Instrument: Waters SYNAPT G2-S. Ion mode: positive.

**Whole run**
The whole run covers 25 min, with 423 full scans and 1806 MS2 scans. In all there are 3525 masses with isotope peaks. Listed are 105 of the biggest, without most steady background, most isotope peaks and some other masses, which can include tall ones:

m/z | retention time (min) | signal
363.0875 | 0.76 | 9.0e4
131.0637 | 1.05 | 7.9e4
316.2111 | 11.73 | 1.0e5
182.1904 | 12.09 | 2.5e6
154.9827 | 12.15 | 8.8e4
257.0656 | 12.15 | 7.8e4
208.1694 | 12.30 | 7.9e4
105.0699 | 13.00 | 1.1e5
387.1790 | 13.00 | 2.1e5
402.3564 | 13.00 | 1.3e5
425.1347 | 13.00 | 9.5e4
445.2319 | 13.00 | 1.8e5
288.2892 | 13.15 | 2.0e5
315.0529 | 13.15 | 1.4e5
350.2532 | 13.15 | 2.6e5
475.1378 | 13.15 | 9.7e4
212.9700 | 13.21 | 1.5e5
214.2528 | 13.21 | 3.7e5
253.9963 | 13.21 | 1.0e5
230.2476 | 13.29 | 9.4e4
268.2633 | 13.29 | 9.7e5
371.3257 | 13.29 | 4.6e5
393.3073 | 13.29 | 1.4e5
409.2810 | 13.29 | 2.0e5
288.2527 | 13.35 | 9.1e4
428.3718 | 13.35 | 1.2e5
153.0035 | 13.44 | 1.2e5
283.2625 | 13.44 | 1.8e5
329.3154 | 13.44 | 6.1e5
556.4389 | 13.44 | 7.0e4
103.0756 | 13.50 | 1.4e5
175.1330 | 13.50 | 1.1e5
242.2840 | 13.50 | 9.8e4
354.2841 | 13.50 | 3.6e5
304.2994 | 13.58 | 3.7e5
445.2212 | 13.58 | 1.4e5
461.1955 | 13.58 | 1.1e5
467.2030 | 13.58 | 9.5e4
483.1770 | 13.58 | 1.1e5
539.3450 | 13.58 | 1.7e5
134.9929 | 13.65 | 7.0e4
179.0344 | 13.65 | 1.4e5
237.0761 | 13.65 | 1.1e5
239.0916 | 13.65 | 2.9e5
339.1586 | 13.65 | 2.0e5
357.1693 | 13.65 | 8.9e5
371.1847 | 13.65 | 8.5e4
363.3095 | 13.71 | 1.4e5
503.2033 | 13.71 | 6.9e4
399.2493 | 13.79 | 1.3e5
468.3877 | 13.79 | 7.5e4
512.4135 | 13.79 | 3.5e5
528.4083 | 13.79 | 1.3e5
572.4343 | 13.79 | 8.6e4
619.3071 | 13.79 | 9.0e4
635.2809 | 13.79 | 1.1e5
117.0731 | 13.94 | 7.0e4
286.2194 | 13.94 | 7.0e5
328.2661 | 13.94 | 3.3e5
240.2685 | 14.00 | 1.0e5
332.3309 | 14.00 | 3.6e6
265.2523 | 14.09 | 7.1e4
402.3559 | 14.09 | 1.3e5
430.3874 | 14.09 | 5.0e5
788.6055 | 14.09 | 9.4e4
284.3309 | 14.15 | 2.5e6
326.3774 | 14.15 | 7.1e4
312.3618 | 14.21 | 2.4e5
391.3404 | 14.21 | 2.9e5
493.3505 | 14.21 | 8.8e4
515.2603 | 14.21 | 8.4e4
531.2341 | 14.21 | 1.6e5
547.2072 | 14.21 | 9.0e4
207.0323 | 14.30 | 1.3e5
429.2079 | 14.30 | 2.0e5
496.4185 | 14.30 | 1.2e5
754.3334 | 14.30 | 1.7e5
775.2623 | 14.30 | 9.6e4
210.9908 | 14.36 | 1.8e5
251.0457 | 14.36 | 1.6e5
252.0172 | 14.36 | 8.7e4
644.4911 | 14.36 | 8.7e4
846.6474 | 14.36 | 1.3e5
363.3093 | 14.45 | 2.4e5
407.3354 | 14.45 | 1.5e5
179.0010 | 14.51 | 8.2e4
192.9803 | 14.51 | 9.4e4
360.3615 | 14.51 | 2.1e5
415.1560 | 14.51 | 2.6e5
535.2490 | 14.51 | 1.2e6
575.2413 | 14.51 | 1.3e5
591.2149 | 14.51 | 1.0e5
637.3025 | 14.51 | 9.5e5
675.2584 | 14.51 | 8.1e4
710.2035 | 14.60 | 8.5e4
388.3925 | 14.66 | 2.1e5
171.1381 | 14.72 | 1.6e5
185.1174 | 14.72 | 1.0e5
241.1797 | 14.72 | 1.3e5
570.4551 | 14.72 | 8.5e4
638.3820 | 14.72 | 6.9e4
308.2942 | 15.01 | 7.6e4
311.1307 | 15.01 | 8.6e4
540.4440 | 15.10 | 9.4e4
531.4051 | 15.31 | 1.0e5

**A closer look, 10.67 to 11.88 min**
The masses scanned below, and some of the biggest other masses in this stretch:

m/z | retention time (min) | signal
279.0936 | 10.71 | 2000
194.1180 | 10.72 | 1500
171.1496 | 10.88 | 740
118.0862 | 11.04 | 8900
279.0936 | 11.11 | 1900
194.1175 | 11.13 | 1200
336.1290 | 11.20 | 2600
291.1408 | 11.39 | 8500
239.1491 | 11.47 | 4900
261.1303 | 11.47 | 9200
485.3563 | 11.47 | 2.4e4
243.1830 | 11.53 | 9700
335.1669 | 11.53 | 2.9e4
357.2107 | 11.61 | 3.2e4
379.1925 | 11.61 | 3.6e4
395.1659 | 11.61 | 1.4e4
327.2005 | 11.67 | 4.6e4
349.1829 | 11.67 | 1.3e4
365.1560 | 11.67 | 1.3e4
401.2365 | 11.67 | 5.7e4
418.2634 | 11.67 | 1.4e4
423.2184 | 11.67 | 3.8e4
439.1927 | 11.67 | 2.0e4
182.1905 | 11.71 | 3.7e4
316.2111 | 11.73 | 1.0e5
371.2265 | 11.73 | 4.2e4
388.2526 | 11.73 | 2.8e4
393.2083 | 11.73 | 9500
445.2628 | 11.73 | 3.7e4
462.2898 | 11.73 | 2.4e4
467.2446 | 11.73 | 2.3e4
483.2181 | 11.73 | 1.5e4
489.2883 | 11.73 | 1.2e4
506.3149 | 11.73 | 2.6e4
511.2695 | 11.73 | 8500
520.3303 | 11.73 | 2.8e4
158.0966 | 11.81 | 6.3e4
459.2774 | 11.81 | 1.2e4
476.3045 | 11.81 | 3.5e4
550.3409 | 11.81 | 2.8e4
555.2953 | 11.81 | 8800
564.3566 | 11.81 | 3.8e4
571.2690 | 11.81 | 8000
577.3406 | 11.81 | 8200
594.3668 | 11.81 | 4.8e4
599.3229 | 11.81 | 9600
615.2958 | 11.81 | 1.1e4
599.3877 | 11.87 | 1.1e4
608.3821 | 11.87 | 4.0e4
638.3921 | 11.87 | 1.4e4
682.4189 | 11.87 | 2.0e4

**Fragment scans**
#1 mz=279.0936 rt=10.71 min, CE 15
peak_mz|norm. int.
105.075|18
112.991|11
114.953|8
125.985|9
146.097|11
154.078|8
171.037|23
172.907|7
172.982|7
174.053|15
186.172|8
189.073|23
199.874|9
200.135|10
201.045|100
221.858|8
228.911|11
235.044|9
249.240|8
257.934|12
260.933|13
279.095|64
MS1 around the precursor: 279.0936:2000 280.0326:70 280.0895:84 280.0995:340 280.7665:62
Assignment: The ion is C18H16OP+. This scan alone may not settle the call.

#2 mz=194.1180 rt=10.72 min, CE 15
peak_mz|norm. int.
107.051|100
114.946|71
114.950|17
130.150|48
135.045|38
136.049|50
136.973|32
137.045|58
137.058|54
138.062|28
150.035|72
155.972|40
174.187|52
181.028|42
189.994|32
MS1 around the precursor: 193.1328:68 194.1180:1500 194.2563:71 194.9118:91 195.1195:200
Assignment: Losses from the precursor: C3H9N to 135.045. Formula: undetermined. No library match.

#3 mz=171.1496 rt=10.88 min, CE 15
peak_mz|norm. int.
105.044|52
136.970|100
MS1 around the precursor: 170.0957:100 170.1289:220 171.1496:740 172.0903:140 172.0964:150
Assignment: Best ion formula, uncertain: C9H19N2O+. This scan alone may not settle the call. Much of the strong signal is not assigned to this ion.

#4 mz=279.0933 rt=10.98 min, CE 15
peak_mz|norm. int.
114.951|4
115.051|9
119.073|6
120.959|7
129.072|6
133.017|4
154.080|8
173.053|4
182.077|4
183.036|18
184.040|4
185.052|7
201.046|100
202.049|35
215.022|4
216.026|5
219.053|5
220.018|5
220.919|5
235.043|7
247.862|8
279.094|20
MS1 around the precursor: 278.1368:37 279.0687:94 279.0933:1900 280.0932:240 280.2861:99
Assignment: Best ion formula, uncertain: C18H16OP+. The call may need more than this one scan. (p = 0.65).
Assigned peaks:
  201.046 C12H10OP+ (C6H6 lost)
  279.094 C18H16OP+ precursor

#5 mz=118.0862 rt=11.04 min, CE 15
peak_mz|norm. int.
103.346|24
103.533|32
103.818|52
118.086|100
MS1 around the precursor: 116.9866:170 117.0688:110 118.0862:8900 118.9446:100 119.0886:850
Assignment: Best ion formula, uncertain: C5H12NO2+. Possibly formed in the source. Much of the strong signal is not assigned to this ion.

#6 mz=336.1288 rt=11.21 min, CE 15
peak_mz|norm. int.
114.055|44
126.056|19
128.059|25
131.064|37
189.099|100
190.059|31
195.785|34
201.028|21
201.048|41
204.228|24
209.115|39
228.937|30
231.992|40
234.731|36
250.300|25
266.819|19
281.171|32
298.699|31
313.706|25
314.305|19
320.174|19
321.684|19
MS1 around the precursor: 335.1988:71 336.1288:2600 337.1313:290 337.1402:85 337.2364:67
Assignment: Formula: undetermined. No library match.

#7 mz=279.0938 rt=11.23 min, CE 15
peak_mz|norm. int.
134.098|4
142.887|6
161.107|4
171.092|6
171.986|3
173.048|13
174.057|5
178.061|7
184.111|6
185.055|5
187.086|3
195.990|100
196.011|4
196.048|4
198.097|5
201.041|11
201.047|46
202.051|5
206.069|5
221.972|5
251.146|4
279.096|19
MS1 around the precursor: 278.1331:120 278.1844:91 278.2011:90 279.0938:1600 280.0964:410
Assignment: The ion is C18H16OP+. This scan alone may not settle the call. Much of the strong signal is not assigned to this ion.

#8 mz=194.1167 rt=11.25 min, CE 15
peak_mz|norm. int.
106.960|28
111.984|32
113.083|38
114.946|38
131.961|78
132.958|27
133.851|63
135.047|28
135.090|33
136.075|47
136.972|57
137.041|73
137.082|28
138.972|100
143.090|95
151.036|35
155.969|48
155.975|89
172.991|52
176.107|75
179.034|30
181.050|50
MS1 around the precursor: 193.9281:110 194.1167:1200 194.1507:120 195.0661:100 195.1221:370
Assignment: Best ion formula, uncertain: C11H16NO2+. Much of the strong signal is not assigned to this ion.

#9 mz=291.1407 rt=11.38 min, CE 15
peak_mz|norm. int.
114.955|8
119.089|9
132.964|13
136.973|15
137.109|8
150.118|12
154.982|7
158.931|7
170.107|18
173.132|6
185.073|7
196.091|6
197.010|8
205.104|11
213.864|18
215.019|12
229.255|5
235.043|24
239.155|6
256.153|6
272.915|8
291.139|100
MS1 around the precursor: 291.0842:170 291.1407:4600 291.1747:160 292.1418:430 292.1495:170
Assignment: Formula: undetermined. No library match.

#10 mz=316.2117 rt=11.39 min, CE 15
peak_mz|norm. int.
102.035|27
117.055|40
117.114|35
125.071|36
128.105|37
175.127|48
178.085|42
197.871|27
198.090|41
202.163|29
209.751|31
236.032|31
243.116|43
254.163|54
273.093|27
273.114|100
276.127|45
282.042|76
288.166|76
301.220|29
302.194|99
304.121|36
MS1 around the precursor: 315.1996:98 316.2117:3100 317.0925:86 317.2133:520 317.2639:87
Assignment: Formula: undetermined. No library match.

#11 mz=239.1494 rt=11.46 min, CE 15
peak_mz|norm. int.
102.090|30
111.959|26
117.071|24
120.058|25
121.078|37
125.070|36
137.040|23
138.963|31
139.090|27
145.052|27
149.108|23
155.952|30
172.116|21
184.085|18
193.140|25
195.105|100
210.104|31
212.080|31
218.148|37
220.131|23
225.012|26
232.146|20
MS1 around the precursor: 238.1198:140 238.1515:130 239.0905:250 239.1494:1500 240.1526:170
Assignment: Formula: undetermined. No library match.

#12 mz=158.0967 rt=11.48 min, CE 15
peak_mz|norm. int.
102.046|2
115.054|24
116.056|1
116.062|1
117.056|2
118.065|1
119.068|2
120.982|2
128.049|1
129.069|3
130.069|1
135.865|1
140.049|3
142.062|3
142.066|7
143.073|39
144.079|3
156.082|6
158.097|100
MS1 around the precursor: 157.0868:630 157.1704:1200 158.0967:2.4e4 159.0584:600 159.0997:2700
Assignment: C11H12N+; most likely C11H11N as [M+H]+. No structure assigned. (p = 0.76).
Assigned peaks:
  115.054 C9H7+ (C2H5N lost)
  129.069 C10H9+ (CH3N lost)
  142.066 C10H8N+ (CH4 lost)
  143.073 C10H9N+•
  158.097 C11H12N+ precursor

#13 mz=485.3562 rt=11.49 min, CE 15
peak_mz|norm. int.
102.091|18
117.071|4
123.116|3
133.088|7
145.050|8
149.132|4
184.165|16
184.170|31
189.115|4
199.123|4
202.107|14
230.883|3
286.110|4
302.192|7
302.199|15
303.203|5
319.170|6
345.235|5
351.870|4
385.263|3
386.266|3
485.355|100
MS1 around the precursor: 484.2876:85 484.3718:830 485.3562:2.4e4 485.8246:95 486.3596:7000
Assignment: Formula: undetermined. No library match.

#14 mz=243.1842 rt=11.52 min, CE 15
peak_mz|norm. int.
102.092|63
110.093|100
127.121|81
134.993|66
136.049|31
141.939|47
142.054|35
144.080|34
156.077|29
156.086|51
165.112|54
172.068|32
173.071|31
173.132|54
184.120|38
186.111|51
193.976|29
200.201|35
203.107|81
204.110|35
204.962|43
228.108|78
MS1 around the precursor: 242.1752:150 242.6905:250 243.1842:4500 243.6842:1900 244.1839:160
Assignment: Formula: undetermined. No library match.

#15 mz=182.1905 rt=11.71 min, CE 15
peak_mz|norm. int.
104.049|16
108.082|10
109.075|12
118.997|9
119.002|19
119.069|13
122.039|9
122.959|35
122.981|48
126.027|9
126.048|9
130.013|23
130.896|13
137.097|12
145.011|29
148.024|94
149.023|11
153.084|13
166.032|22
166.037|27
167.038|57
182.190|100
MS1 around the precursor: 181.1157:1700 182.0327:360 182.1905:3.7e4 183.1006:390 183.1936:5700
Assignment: Formula: undetermined. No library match.

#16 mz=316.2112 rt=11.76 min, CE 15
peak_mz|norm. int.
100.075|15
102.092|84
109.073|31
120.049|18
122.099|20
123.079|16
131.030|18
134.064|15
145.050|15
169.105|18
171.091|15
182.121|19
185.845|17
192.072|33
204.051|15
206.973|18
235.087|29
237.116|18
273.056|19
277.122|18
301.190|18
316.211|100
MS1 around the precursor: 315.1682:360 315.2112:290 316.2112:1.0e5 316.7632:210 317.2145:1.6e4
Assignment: Formula: undetermined. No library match.

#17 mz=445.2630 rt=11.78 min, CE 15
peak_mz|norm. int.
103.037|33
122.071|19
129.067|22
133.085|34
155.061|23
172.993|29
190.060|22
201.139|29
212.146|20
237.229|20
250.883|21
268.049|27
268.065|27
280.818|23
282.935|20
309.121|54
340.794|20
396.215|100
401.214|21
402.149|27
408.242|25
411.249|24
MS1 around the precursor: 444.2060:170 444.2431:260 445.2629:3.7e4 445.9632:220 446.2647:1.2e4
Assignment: Formula: undetermined. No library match.

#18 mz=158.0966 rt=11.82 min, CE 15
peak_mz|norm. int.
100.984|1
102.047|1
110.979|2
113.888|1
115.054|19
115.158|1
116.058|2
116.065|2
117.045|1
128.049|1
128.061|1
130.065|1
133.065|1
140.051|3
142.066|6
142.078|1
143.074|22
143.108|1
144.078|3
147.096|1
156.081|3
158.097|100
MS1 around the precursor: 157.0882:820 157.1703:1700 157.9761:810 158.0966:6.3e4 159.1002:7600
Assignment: C11H12N+; most likely C11H11N as [M+H]+. No structure assigned. (p = 0.75).
Assigned peaks:
  115.054 C9H7+ (C2H5N lost)
  128.049 C9H6N+ (C2H6 lost)
  130.065 C9H8N+ (C2H4 lost)
  142.066 C10H8N+ (CH4 lost)
  143.074 C10H9N+•
  158.097 C11H12N+ precursor

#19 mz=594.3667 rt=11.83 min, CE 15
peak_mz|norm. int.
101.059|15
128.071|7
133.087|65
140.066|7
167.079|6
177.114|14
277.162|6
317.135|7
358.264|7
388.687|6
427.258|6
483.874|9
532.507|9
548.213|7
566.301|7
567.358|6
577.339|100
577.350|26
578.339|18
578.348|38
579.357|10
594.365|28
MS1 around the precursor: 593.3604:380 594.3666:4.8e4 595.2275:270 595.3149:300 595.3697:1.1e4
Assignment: Formula: undetermined. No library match.

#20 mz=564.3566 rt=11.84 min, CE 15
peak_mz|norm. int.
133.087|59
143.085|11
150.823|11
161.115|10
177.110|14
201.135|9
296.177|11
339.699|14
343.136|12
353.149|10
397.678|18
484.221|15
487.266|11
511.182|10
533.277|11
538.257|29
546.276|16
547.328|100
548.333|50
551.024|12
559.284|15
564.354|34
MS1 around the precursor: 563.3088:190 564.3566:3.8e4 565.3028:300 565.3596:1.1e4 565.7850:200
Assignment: Best ion formula, uncertain: C24H54NO13+.

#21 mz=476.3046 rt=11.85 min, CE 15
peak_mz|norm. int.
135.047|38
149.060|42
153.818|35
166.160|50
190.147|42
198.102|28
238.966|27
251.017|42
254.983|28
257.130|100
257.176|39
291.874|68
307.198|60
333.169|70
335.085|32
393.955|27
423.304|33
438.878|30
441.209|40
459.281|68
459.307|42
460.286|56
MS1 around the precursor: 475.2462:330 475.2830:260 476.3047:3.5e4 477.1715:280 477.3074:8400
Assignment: Losses from the precursor: NH3 to 459.281. Formula: undetermined. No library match.

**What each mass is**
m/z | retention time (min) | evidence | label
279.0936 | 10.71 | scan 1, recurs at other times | probably C18H16OP+ (perhaps background, or a peak's tail)
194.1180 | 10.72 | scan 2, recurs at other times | unlabelled (perhaps background, or a peak's tail)
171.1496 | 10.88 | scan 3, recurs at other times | tentatively C9H19N2O+ (the spectrum may be mixed) (perhaps background, or a peak's tail)
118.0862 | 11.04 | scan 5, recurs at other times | tentatively C5H12NO2+ (the spectrum may be mixed) (perhaps background, or a peak's tail)
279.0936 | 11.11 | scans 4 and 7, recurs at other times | tentatively C18H16OP+ (perhaps background, or a peak's tail)
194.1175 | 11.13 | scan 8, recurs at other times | tentatively C11H16NO2+ (the spectrum may be mixed) (perhaps background, or a peak's tail)
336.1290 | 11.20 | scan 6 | unlabelled
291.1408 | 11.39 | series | probably an ethoxylated polymer, in a series 44.026 Da apart in neutral mass
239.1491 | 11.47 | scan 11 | unlabelled
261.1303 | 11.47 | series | probably an ethoxylated polymer, in a series 44.026 Da apart in neutral mass
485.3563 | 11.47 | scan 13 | unlabelled
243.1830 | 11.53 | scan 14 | unlabelled
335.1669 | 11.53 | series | probably an ethoxylated polymer, in a series 44.026 Da apart in neutral mass
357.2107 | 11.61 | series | probably an ethoxylated polymer, in a series 44.026 Da apart in neutral mass
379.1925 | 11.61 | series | probably an ethoxylated polymer, in a series 44.026 Da apart in neutral mass
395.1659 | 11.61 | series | probably an ethoxylated polymer, in a series 44.026 Da apart in neutral mass
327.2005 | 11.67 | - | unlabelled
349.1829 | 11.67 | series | probably an ethoxylated polymer, in a series 44.026 Da apart in neutral mass
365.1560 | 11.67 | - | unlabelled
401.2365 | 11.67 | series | probably an ethoxylated polymer, in a series 44.026 Da apart in neutral mass
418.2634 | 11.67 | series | probably an ethoxylated polymer, in a series 44.026 Da apart in neutral mass
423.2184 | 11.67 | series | probably an ethoxylated polymer, in a series 44.026 Da apart in neutral mass
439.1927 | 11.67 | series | probably an ethoxylated polymer, in a series 44.026 Da apart in neutral mass
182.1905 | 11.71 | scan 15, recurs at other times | unlabelled (perhaps background, or a peak's tail)
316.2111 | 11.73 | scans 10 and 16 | unlabelled
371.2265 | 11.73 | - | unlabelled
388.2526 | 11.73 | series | probably an ethoxylated polymer, in a series 44.026 Da apart in neutral mass
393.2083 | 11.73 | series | probably an ethoxylated polymer, in a series 44.026 Da apart in neutral mass
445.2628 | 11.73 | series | probably an ethoxylated polymer, in a series 44.026 Da apart in neutral mass
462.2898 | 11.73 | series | probably an ethoxylated polymer, in a series 44.026 Da apart in neutral mass
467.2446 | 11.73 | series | probably an ethoxylated polymer, in a series 44.026 Da apart in neutral mass
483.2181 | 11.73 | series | probably an ethoxylated polymer, in a series 44.026 Da apart in neutral mass
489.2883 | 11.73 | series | probably an ethoxylated polymer, in a series 44.026 Da apart in neutral mass
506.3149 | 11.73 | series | probably an ethoxylated polymer, in a series 44.026 Da apart in neutral mass
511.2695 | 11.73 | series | probably an ethoxylated polymer, in a series 44.026 Da apart in neutral mass
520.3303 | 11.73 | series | probably an ethoxylated polymer, in a series 44.026 Da apart in neutral mass
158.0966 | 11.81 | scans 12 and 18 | probably C11H11N [M+H]+
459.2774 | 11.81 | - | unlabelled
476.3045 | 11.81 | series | probably an ethoxylated polymer, in a series 44.026 Da apart in neutral mass
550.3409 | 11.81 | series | probably an ethoxylated polymer, in a series 44.026 Da apart in neutral mass
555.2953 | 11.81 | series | probably an ethoxylated polymer, in a series 44.026 Da apart in neutral mass
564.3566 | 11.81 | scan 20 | tentatively C24H54NO13+, in a PEG-type series, so probably a contaminant
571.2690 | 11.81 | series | probably an ethoxylated polymer, in a series 44.026 Da apart in neutral mass
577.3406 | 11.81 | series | probably an ethoxylated polymer, in a series 44.026 Da apart in neutral mass
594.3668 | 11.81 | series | probably an ethoxylated polymer, in a series 44.026 Da apart in neutral mass
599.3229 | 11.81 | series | probably an ethoxylated polymer, in a series 44.026 Da apart in neutral mass
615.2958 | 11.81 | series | probably an ethoxylated polymer, in a series 44.026 Da apart in neutral mass
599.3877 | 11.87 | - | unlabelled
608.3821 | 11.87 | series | probably an ethoxylated polymer, in a series 44.026 Da apart in neutral mass
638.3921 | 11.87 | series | probably an ethoxylated polymer, in a series 44.026 Da apart in neutral mass
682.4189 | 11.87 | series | probably an ethoxylated polymer, in a series 44.026 Da apart in neutral mass